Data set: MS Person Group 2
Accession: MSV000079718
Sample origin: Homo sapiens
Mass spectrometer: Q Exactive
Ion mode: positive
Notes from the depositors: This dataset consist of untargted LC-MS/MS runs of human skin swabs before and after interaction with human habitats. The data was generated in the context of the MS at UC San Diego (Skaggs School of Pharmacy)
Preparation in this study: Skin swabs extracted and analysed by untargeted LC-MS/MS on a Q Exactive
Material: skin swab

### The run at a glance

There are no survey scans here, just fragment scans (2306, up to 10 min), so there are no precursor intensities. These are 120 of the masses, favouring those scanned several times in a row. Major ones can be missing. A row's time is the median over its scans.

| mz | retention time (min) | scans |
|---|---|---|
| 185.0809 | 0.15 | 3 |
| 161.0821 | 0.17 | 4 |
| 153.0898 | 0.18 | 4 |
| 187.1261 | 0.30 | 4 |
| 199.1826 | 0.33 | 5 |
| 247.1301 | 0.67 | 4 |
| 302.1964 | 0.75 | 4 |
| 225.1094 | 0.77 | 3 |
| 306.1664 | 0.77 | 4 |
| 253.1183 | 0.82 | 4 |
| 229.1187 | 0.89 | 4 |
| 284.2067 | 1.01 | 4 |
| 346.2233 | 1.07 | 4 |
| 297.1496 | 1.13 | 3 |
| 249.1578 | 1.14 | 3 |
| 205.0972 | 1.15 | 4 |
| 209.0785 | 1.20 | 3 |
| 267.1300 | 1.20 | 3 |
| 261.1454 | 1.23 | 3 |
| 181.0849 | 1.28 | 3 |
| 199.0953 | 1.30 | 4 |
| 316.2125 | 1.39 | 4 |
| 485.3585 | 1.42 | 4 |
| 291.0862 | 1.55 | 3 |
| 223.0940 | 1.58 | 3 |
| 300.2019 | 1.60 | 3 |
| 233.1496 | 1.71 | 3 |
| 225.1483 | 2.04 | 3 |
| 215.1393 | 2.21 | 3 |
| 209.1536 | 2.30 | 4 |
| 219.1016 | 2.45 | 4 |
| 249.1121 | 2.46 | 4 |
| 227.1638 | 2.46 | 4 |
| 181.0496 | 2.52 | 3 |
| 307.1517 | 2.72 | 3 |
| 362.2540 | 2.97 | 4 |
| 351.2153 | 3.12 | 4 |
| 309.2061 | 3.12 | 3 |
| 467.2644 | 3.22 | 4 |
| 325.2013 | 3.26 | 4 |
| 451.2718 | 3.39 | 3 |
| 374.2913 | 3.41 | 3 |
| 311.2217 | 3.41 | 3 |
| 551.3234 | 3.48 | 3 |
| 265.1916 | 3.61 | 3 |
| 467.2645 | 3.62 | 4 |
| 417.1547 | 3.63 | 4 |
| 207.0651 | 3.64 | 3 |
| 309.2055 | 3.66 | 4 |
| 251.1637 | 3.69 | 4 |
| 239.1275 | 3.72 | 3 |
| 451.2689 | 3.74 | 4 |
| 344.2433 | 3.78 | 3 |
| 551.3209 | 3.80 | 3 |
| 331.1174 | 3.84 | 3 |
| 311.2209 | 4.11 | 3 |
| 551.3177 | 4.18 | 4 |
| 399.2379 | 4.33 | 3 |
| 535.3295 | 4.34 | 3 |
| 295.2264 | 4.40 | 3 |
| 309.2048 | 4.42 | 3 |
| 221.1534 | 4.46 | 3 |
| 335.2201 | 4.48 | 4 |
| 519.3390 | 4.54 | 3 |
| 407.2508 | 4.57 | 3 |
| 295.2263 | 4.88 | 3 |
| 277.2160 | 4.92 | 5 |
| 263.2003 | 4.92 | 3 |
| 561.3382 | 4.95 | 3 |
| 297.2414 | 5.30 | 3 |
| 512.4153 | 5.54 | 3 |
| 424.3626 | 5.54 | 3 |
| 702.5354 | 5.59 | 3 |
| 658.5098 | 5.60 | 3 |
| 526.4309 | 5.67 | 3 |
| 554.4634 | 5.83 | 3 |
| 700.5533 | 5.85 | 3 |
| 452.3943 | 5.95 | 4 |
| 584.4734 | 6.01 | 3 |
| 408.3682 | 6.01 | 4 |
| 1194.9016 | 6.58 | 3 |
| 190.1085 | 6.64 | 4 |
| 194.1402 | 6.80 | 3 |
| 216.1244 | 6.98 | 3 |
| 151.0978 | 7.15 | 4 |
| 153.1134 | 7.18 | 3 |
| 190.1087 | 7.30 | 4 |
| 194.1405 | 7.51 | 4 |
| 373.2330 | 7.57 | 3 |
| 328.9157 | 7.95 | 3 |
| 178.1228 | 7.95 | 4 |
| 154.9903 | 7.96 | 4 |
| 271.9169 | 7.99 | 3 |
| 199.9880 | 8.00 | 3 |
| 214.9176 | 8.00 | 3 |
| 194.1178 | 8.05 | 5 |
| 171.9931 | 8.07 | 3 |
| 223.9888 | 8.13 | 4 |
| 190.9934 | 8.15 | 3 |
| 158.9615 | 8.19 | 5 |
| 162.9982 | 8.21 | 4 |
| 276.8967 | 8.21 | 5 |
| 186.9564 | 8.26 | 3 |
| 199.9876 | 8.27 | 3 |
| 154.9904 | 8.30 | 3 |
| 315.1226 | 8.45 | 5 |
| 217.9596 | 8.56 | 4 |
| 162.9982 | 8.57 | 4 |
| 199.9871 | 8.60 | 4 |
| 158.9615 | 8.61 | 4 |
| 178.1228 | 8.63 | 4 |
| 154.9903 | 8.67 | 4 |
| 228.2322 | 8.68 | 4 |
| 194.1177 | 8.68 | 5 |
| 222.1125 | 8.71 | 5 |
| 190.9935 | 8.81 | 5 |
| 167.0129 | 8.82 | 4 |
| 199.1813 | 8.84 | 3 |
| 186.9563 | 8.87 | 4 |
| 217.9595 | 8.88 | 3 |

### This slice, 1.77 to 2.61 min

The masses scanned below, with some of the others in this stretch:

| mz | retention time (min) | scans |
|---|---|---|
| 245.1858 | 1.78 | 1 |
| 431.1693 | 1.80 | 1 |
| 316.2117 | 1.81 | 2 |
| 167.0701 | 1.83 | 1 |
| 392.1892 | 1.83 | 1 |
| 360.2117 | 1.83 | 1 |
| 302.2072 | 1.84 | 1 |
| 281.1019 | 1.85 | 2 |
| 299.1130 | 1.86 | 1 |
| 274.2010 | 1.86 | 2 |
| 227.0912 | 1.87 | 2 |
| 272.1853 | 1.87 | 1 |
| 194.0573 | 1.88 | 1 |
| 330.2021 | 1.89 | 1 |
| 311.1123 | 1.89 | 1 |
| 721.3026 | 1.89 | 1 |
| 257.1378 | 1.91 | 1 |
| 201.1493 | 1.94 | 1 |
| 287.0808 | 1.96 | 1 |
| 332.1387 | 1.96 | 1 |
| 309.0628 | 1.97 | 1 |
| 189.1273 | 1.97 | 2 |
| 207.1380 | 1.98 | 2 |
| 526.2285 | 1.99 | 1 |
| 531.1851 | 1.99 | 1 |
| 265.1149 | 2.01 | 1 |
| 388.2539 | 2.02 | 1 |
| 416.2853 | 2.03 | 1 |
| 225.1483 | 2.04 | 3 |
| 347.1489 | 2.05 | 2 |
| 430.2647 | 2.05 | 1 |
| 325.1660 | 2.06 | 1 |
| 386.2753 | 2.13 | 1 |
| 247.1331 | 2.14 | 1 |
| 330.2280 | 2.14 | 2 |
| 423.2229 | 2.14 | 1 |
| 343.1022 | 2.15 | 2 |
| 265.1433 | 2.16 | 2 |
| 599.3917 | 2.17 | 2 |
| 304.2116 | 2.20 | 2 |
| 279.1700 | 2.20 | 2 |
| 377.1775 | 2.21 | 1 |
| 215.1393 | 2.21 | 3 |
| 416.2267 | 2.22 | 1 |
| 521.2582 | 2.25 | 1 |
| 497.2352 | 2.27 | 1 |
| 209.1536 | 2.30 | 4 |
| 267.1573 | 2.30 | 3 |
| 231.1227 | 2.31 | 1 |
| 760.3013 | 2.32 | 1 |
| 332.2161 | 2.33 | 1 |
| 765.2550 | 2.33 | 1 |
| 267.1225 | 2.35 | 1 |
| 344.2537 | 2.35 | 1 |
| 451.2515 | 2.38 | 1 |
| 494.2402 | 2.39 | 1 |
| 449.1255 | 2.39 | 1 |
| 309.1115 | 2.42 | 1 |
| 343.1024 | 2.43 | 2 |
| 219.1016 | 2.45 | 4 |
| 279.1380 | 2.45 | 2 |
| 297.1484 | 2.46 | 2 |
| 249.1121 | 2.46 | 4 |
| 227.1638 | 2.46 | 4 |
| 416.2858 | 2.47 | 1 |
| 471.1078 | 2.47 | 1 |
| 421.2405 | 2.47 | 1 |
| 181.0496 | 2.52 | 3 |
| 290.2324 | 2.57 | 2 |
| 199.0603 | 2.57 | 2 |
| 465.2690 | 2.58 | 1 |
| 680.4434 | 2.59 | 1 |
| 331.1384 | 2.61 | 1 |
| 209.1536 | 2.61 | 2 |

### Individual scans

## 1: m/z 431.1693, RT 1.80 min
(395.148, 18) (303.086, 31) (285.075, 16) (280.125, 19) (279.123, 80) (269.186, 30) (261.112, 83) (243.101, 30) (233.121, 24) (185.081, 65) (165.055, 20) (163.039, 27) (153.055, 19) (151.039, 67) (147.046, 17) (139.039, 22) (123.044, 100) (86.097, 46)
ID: Precursor loses 2 H2O to 395.148. Small ions: 139.039 C7H7O3+, 86.097 C5H12N+. Commonly read as 86.097 (leucine or isoleucine immonium), though other structures fit. No formula scored well. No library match.

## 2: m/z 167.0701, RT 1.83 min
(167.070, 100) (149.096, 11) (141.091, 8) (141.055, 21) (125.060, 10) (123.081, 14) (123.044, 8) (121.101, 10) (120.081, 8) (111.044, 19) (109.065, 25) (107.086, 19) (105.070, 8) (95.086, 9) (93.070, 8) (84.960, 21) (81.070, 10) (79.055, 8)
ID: Precursor loses C2H2O to 125.060, CO2 to 123.081, C2H2O3 to 93.070, C3H2O3 to 81.070. Small ions: 125.060 C7H9O2+, 123.044 C7H7O2+, 111.044 C6H7O2+, 109.065 C7H9O+, 107.086 C8H11+, 105.070 C8H9+, 95.086 C7H11+, 93.070 C7H9+, 81.070 C6H9+, 79.055 C6H7+. No formula scored well. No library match.

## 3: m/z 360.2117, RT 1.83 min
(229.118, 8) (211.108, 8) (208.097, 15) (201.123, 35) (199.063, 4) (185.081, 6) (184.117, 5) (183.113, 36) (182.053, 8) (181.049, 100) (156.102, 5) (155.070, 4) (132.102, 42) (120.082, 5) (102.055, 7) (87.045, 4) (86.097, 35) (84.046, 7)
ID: C16H30N3O6+; most likely C16H29N3O6 as [M+H]+. No structure assigned.
Possible structures for C16H29N3O6 [M+H]+ (probability):
9% Glu-Val-Leu, CC(C)CC(NC(=O)C(NC(=O)C(N)CCC(=O)O)C(C)C)C(=O)O
3% Glu-Val-Ile, CCC(C)C(NC(=O)C(NC(=O)C(N)CCC(=O)O)C(C)C)C(=O)O
88% something else
Peak formulas, by exact mass:
86.097 = C5H12N+
102.055 = C4H8NO2+
132.102 = C6H14NO2+
155.070 = C8H11O3+
156.102 = C8H14NO2+
181.049 = C9H9O4+
183.113 = C9H15N2O2+ loss of C7H15NO4
185.081 = C9H13O4+ loss of C7H17N3O2
201.123 = C9H17N2O3+ loss of C7H13NO3
211.108 = C10H15N2O3+ loss of C6H15NO3
229.118 = C10H17N2O4+ loss of C6H13NO2

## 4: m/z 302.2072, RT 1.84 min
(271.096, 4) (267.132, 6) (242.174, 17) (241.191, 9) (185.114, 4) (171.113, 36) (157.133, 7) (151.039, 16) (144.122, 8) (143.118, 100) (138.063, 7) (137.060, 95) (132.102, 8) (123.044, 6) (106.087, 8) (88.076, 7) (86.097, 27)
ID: C14H28N3O4+; most likely C14H27N3O4 as [M+H]+. No structure assigned.
Possible structures for C14H27N3O4 [M+H]+ (probability):
18% Ala-Val-Leu, CC(C)CC(NC(=O)C(NC(=O)C(C)N)C(C)C)C(=O)O
9% Ala-Val-Ile, CCC(C)C(NC(=O)C(NC(=O)C(C)N)C(C)C)C(=O)O
73% something else
Peak formulas, by exact mass:
86.097 = C5H12N+
88.076 = C4H10NO+
106.087 = C4H12NO2+ loss of C10H16N2O2
123.044 = C7H7O2+
132.102 = C6H14NO2+ loss of C8H14N2O2
137.060 = C8H9O2+
143.118 = C7H15N2O+ loss of C7H13NO3
151.039 = C8H7O3+
157.133 = C8H17N2O+ loss of C6H11NO3
171.113 = C8H15N2O2+ loss of C6H13NO2
241.191 = C13H25N2O2+ loss of CH3NO2
242.174 = C13H24NO3+ loss of CH4N2O

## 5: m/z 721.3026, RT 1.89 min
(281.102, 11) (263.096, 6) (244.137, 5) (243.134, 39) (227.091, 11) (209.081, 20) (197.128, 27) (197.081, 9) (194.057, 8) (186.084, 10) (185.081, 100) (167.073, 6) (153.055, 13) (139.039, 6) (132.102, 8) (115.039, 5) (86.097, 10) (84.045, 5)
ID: Small ions: 132.102 C6H14NO2+, 115.039 C5H7O3+, 86.097 C5H12N+. No formula scored well. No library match.

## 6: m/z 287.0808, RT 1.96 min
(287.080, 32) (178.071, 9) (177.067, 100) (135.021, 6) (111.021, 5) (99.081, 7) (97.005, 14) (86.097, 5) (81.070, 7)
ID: Tentatively CCC1(COP(C)(=O)OC)COP(C)(=O)OC1 or a related isomer (C9H20O6P2, [M+H]+).
Possible structures for C9H20O6P2 [M+H]+ (probability):
38% CCC1(COP(C)(=O)OC)COP(C)(=O)OC1
6% COP1(=O)OC(C)(P(=O)(OC)OC)CC1(C)C
56% something else
Peak formulas, by exact mass:
81.070 = C6H9+
97.005 = CH6O3P+ loss of C8H15O3P
99.081 = C6H11O+ loss of C3H10O5P2
111.021 = C2H8O3P+ loss of C7H13O3P
135.021 = C4H8O3P+ loss of C5H13O3P
177.067 = C7H14O3P+ loss of C2H7O3P
287.080 = precursor

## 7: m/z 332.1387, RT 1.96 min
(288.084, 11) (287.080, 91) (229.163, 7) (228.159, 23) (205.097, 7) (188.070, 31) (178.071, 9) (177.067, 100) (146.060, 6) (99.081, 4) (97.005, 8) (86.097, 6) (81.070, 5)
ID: Precursor loses C2H7N to 287.080. Small ions: 86.097 C5H12N+. No formula scored well. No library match.

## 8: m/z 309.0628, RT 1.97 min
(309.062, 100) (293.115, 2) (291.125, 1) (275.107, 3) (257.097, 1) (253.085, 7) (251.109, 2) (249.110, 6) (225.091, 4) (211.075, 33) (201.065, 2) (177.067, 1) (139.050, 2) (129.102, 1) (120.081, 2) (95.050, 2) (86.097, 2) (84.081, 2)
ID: Comes out with scan 6, and the two masses fit one molecule, C9H20O6P2, as [M+H]+ there and [M+Na]+ here. So this ion is probably C9H20NaO6P2+.

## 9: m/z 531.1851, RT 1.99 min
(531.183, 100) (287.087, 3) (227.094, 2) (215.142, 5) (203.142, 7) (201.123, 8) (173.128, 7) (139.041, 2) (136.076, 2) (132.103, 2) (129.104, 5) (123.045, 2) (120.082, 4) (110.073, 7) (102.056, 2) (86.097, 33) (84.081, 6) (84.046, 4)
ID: Small ions: 136.076 C8H10NO+, 102.056 C4H8NO2+, 86.097 C5H12N+, 84.081 C5H10N+. Commonly read as 86.097 (leucine or isoleucine immonium), 84.081 (lysine or pipecolate immonium), though other structures fit. No formula scored well. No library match.

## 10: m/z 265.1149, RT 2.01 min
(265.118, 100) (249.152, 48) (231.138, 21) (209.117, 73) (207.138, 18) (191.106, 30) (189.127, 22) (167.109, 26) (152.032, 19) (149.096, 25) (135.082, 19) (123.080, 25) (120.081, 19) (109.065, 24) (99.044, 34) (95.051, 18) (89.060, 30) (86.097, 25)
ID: Small ions: 120.081 C8H10N+, 109.065 C7H9O+, 99.044 C5H7O2+, 89.060 C4H9O2+, 86.097 C5H12N+. Commonly read as 120.081 (phenylalanine immonium), 89.060 (polyethylene glycol unit), 86.097 (leucine or isoleucine immonium), though other structures fit. No formula scored well. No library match.

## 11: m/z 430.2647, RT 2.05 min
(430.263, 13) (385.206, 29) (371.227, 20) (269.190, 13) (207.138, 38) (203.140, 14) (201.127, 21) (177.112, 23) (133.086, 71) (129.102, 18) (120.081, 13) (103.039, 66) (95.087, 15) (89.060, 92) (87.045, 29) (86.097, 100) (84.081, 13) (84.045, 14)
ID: Precursor loses C2H7N to 385.206. Small ions: 120.081 C8H10N+, 103.039 C4H7O3+, 89.060 C4H9O2+, 87.045 C4H7O2+, 86.097 C5H12N+, 84.081 C5H10N+, 84.045 C4H6NO+. Commonly read as 89.060 (polyethylene glycol unit), 86.097 (leucine or isoleucine immonium), though other structures fit. Ranked ion formulas (unconfirmed): C18H40NO10+ 0.44. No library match.

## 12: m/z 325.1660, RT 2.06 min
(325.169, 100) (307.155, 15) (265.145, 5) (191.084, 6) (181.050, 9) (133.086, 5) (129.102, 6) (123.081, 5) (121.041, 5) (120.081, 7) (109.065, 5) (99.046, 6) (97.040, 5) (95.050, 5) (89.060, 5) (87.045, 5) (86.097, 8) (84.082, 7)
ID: Precursor loses H2O to 307.155, C2H4O2 to 265.145. Small ions: 133.086 C6H13O3+, 120.081 C8H10N+, 109.065 C7H9O+, 97.040 C4H5N2O+, 95.050 C6H7O+, 89.060 C4H9O2+, 87.045 C4H7O2+, 86.097 C5H12N+. Commonly read as 133.086 (polyethylene glycol unit), 120.081 (phenylalanine immonium), 89.060 (polyethylene glycol unit), though other structures fit. No formula scored well. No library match.

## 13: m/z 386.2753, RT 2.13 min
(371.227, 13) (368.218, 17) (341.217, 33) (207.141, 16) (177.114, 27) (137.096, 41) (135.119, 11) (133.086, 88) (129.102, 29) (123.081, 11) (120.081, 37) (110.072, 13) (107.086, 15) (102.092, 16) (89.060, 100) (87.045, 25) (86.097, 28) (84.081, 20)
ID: Ion formula probably C17H40NO8+. This scan alone may not settle the call.
Peak formulas, by exact mass:
87.045 = C4H7O2+
89.060 = C4H9O2+
107.086 = C8H11+
123.081 = C8H11O+
133.086 = C6H13O3+
137.096 = C9H13O+
177.114 = C11H15NO+•
341.217 = C15H33O8+ loss of C2H7N

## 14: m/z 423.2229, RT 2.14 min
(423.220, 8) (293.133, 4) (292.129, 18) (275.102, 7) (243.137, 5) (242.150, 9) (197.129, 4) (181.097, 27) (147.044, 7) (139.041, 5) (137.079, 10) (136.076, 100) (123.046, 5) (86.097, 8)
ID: Tentatively Tyr-Gln-Leu, CC(C)CC(NC(=O)C(CCC(N)=O)NC(=O)C(N)Cc1ccc(O)cc1)C(=O)O or a related isomer (C20H30N4O6, [M+H]+). Likely class: Carboxylic acids and derivatives.
Possible structures for C20H30N4O6 [M+H]+ (probability):
34% Tyr-Gln-Leu, CC(C)CC(NC(=O)C(CCC(N)=O)NC(=O)C(N)Cc1ccc(O)cc1)C(=O)O
11% Tyr-Gln-Ile, CCC(C)C(NC(=O)C(CCC(N)=O)NC(=O)C(N)Cc1ccc(O)cc1)C(=O)O
55% something else
Peak formulas, by exact mass:
86.097 = C5H12N+
136.076 = C8H10NO+
147.044 = C9H7O2+
181.097 = C9H13N2O2+
197.129 = C10H17N2O2+
242.150 = C11H20N3O3+ loss of C9H11NO3
243.137 = C16H19O2+ loss of C4H12N4O4
275.102 = C14H15N2O4+ loss of C6H16N2O2
292.129 = C14H18N3O4+ loss of C6H13NO2
423.220 = precursor

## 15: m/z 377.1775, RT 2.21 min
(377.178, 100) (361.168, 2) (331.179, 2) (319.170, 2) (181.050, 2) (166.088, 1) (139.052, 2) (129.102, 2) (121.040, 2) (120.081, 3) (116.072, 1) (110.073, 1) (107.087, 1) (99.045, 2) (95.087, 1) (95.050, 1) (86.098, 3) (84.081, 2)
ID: Small ions: 120.081 C8H10N+, 99.045 C5H7O2+, 84.081 C5H10N+. Commonly read as 120.081 (phenylalanine immonium), 84.081 (lysine or pipecolate immonium), though other structures fit. No formula scored well. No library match.

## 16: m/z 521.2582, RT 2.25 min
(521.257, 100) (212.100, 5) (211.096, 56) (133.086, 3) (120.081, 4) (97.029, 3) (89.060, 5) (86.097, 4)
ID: Small ions: 120.081 C8H10N+, 89.060 C4H9O2+, 86.097 C5H12N+. No formula scored well. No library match.

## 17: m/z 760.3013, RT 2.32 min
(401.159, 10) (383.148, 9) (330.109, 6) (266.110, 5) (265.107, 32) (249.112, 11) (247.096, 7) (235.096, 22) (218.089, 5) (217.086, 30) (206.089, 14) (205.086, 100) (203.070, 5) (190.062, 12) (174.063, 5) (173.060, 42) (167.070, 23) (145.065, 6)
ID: C34H46O18, seen as [M+NH4]+. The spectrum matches Eleutheroside E, COc1cc(C2OCC3C(c4cc(OC)c(OC5OC(CO)C(O)C(O)C5O)c(OC)c4)OCC23)cc(OC)c1OC1OC(CO)C(O)C(O)C1O (MSI level 2). A positional isomer or stereoisomer could give the same spectrum. (Lignans, neolignans and related compounds / Lignan glycosides).
Peak formulas, by exact mass:
145.065 = C10H9O+
167.070 = C9H11O3+
173.060 = C11H9O2+
190.062 = C11H10O3+•
203.070 = C12H11O3+
205.086 = C12H13O3+
217.086 = C13H13O3+
235.096 = C13H15O4+
247.096 = C14H15O4+
265.107 = C14H17O5+
383.148 = C22H23O6+
401.159 = C22H25O7+

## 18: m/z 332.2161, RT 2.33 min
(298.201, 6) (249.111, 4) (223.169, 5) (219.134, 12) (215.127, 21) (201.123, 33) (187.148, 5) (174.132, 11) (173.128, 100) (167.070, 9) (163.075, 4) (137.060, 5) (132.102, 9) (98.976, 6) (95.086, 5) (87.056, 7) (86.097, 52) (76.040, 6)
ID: C15H30N3O5+; most likely C15H29N3O5 as [M+H]+. No structure assigned.
Peak formulas, by exact mass:
76.040 = C2H6NO2+
86.097 = C5H12N+
87.056 = C3H7N2O+
95.086 = C7H11+
132.102 = C6H14NO2+
137.060 = C8H9O2+
163.075 = C10H11O2+
167.070 = C9H11O3+
173.128 = C8H17N2O2+ loss of C7H13NO3
187.148 = C14H19+
201.123 = C9H17N2O3+ loss of C6H13NO2
215.127 = C11H19O4+ loss of C4H11N3O
219.134 = C9H19N2O4+ loss of C6H11NO
223.169 = C14H23O2+ loss of CH7N3O3

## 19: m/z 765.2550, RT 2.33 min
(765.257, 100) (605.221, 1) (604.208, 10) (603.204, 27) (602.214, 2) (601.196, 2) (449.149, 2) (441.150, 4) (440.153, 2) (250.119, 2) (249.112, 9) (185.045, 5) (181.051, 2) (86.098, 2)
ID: Comes out with scan 17, and together they fit one molecule, C34H46O18, as [M+NH4]+ there and [M+Na]+ here. Likely Eleutheroside E, COc1cc(C2OCC3C(c4cc(OC)c(OC5OC(CO)C(O)C(O)C5O)c(OC)c4)OCC23)cc(OC)c1OC1OC(CO)C(O)C(O)C1O or a close isomer (C34H46O18, [M+Na]+). Likely class: Lignan glycosides.
Peak formulas, by exact mass:
185.045 = C8H9O5+
249.112 = C14H17O4+
441.150 = C22H26NaO8+
449.149 = C15H29O15+
603.204 = C28H36NaO13+ loss of C6H10O5
765.257 = precursor

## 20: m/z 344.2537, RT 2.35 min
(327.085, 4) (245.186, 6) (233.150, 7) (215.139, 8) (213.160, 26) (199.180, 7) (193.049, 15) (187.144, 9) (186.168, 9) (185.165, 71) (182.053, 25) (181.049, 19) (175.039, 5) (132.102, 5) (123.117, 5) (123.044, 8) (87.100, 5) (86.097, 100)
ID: Tentatively Val-Leu-Ile, CCC(C)C(NC(=O)C(CC(C)C)NC(=O)C(N)C(C)C)C(=O)O or a related isomer (C17H33N3O4, [M+H]+).
Peak formulas, by exact mass:
86.097 = C5H12N+
123.044 = C7H7O2+
123.117 = C9H15+
132.102 = C6H14NO2+
175.039 = C10H7O3+
181.049 = C9H9O4+
185.165 = C10H21N2O+ loss of C7H13NO3
187.144 = C9H19N2O2+ loss of C8H15NO2
199.180 = C11H23N2O+ loss of C6H11NO3
213.160 = C11H21N2O2+ loss of C6H13NO2
215.139 = C10H19N2O3+ loss of C7H15NO
233.150 = C10H21N2O4+ loss of C7H13N
245.186 = C12H25N2O3+ loss of C5H9NO

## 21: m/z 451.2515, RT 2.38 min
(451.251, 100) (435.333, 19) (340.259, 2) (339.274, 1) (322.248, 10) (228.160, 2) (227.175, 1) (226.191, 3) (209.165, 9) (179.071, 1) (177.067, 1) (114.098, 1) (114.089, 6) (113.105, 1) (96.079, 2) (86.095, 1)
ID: Composition C19H40NaO10+; not identified further. This ion alone may not settle the call.

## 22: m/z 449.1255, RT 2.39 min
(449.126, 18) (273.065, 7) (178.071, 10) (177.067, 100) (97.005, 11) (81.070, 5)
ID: Tentatively CCC1(COP(C)(=O)OCC2(CC)COP(C)(=O)OC2)COP(C)(=O)OC1 (C15H31O9P3, [M+H]+). Likely class: Organic phosphonic acids and derivatives.
Possible structures for C15H31O9P3 [M+H]+ (probability):
68% CCC1(COP(C)(=O)OCC2(CC)COP(C)(=O)OC2)COP(C)(=O)OC1
32% something else
Peak formulas, by exact mass:
81.070 = C6H9+
97.005 = CH6O3P+
177.067 = C7H14O3P+
273.065 = C8H19O6P2+ loss of C7H13O3P
449.126 = precursor

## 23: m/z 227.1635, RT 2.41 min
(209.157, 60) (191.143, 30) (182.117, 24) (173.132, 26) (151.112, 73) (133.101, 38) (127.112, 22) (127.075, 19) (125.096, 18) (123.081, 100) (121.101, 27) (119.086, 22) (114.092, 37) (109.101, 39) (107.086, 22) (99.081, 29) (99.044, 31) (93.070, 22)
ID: C13H23O3+; most likely C13H22O3 as [M+H]+. No structure assigned.
Possible structures for C13H22O3 [M+H]+ (probability):
17% 6,6-dimethyl-2,5,10-undecanetrione, CC(=O)CCCC(C)(C)C(=O)CCC(C)=O
83% something else
Peak formulas, by exact mass:
93.070 = C7H9+ loss of C6H14O3
99.044 = C5H7O2+ loss of C8H16O
99.081 = C6H11O+ loss of C7H12O2
107.086 = C8H11+ loss of C5H12O3
109.101 = C8H13+ loss of C5H10O3
119.086 = C9H11+
121.101 = C9H13+ loss of C4H10O3
123.081 = C8H11O+ loss of C5H12O2
125.096 = C8H13O+ loss of C5H10O2
127.075 = C7H11O2+ loss of C6H12O
127.112 = C8H15O+ loss of C5H8O2
133.101 = C10H13+
151.112 = C10H15O+ loss of C3H8O2
173.132 = C13H17+ loss of 3 H2O
191.143 = C13H19O+ loss of 2 H2O

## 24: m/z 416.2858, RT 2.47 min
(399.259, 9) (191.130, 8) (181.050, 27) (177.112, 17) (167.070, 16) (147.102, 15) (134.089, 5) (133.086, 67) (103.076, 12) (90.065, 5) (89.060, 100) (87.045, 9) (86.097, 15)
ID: C18H42NO9+; most likely C18H38O9 as [M+NH4]+. No structure assigned. Likely class: Organooxygen compounds.
Peak formulas, by exact mass:
87.045 = C4H7O2+
89.060 = C4H9O2+
103.076 = C5H11O2+
133.086 = C6H13O3+
147.102 = C7H15O3+
167.070 = C9H11O3+
177.112 = C8H17O4+
181.050 = C9H9O4+
399.259 = C18H39O9+ loss of NH3

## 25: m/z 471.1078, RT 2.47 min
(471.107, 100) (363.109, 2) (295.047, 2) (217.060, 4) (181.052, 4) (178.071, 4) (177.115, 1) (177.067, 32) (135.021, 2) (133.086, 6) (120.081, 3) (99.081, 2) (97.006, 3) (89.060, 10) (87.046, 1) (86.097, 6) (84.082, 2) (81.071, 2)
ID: Elutes with scan 22, and together they fit one molecule, C15H31O9P3, as [M+H]+ there and [M+Na]+ here. Without that clue: Small ions: 120.081 C8H10N+, 99.081 C6H11O+, 89.060 C4H9O2+, 86.097 C5H12N+, 81.071 C6H9+. Commonly read as 89.060 (polyethylene glycol unit), though other structures fit. No formula scored well. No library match.

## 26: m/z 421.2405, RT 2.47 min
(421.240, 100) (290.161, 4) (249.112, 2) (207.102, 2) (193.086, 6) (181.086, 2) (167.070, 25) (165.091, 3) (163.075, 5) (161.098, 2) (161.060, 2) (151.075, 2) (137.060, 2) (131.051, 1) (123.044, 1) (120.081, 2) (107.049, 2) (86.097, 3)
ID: Comes out with scan 24, and together they fit one molecule, C18H38O9, as [M+NH4]+ there and [M+Na]+ here. Without that clue: Small ions: 123.044 C7H7O2+, 120.081 C8H10N+, 107.049 C7H7O+, 86.097 C5H12N+. No formula scored well. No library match.

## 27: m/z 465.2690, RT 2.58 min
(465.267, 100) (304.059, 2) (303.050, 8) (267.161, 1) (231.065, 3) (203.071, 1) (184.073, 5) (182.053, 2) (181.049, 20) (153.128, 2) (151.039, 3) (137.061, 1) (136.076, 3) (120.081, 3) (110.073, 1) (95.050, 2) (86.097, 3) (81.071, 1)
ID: Small ions: 120.081 C8H10N+, 95.050 C6H7O+, 86.097 C5H12N+. No formula scored well. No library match.

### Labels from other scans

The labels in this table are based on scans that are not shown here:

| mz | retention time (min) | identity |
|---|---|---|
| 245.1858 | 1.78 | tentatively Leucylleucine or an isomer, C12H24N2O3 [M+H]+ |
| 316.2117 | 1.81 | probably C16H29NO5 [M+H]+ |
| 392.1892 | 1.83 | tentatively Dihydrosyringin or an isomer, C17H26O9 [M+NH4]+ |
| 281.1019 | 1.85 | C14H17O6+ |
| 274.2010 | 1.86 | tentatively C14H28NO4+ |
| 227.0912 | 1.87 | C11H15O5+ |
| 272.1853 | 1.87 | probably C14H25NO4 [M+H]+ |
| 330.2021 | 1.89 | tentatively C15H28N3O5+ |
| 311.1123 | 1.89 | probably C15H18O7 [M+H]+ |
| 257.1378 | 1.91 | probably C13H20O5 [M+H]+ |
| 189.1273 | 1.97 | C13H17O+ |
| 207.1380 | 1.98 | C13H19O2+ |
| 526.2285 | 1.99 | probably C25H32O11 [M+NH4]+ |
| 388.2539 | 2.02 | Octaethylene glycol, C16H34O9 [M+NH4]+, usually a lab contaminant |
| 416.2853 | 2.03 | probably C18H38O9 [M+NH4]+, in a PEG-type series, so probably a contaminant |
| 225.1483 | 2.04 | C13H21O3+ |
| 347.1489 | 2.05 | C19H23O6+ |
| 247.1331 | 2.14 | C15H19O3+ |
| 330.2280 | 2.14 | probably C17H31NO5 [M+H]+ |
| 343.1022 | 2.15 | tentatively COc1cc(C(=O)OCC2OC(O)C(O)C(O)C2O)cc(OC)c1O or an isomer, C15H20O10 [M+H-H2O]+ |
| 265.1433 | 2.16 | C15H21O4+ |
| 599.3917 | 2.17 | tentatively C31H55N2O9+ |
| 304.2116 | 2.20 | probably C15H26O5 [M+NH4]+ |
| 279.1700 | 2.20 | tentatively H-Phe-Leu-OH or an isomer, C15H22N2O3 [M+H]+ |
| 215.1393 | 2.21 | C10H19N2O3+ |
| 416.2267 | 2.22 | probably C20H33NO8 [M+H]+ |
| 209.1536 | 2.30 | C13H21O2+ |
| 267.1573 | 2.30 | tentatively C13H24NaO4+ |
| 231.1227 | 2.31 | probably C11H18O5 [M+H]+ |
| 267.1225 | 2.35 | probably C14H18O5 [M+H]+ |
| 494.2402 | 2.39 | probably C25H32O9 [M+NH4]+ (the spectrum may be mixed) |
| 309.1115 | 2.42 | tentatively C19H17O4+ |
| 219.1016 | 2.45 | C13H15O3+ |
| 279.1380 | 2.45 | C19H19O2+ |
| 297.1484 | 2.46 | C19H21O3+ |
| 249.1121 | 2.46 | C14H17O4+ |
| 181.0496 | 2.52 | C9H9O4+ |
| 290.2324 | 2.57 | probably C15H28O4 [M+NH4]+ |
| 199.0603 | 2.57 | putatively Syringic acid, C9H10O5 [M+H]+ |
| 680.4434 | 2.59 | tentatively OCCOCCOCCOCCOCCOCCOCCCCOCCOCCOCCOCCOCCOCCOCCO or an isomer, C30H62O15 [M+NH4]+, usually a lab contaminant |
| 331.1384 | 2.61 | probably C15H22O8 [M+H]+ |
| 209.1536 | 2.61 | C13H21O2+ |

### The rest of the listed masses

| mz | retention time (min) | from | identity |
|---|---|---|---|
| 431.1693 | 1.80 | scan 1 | unassigned |
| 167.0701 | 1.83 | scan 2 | unassigned |
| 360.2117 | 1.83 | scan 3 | probably C16H29N3O6 [M+H]+ |
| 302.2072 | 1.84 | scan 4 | probably C14H27N3O4 [M+H]+ |
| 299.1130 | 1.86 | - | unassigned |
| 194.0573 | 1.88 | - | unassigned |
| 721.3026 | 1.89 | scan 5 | unassigned |
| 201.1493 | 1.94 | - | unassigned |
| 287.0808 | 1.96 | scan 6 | tentatively CCC1(COP(C)(=O)OC)COP(C)(=O)OC1 or an isomer, C9H20O6P2 [M+H]+, usually a lab contaminant |
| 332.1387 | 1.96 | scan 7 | unassigned |
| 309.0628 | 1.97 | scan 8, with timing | probably [M+Na]+ of the molecule that gives 287.0808 (tentatively CCC1(COP(C)(=O)OC)COP(C)(=O)OC1 or an isomer), usually a lab contaminant |
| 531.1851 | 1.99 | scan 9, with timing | probably [M+Na]+ of the molecule that gives 526.2285 (C25H32O11) |
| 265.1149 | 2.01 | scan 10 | unassigned |
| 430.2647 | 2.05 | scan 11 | unassigned |
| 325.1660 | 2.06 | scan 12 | unassigned |
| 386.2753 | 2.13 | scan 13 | tentatively C17H40NO8+ |
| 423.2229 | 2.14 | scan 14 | tentatively Tyr-Gln-Leu or an isomer, C20H30N4O6 [M+H]+ |
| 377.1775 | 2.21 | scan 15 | unassigned |
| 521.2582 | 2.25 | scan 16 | unassigned |
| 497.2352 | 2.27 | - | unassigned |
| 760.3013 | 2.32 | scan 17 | putatively Eleutheroside E or an isomer, C34H46O18 [M+NH4]+ |
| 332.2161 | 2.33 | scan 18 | probably C15H29N3O5 [M+H]+ |
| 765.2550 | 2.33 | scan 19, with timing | probably [M+Na]+ of the molecule that gives 760.3013 (putatively Eleutheroside E or an isomer) |
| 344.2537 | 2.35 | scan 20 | tentatively Val-Leu-Ile or an isomer, C17H33N3O4 [M+H]+ |
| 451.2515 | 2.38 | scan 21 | probably C19H40NaO10+ |
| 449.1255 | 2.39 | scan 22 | tentatively CCC1(COP(C)(=O)OCC2(CC)COP(C)(=O)OC2)COP(C)(=O)OC1, C15H31O9P3 [M+H]+, usually a lab contaminant |
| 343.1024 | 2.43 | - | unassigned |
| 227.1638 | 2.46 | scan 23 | probably C13H22O3 [M+H]+ |
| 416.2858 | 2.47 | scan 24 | probably C18H38O9 [M+NH4]+, in a PEG-type series, so probably a contaminant |
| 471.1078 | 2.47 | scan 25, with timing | probably [M+Na]+ of the molecule that gives 449.1255 (C15H31O9P3), usually a lab contaminant |
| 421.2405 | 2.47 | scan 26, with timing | probably [M+Na]+ of the molecule that gives 416.2858 (C18H38O9), in a PEG-type series, so probably a contaminant |
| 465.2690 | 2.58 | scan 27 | unassigned |

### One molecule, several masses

- At 1.96 min, 2 masses probably come from one molecule, tentatively CCC1(COP(C)(=O)OC)COP(C)(=O)OC1 or an isomer (C9H20O6P2), usually a lab contaminant: 287.0808 [M+H]+ and 309.0628 [M+Na]+.
- At 1.99 min, 2 masses probably come from one molecule, C25H32O11: 526.2285 [M+NH4]+ and 531.1851 [M+Na]+.
- At 2.32 min, 2 masses probably come from one molecule, putatively Eleutheroside E or an isomer (C34H46O18): 760.3013 [M+NH4]+ and 765.2550 [M+Na]+.
- At 2.39 min, 2 masses probably come from one molecule, tentatively CCC1(COP(C)(=O)OCC2(CC)COP(C)(=O)OC2)COP(C)(=O)OC1 (C15H31O9P3), usually a lab contaminant: 449.1255 [M+H]+ and 471.1078 [M+Na]+.
- At 2.47 min, 2 masses probably come from one molecule, C18H38O9, in a PEG-type series, so probably a contaminant: 416.2858 [M+NH4]+ and 421.2405 [M+Na]+.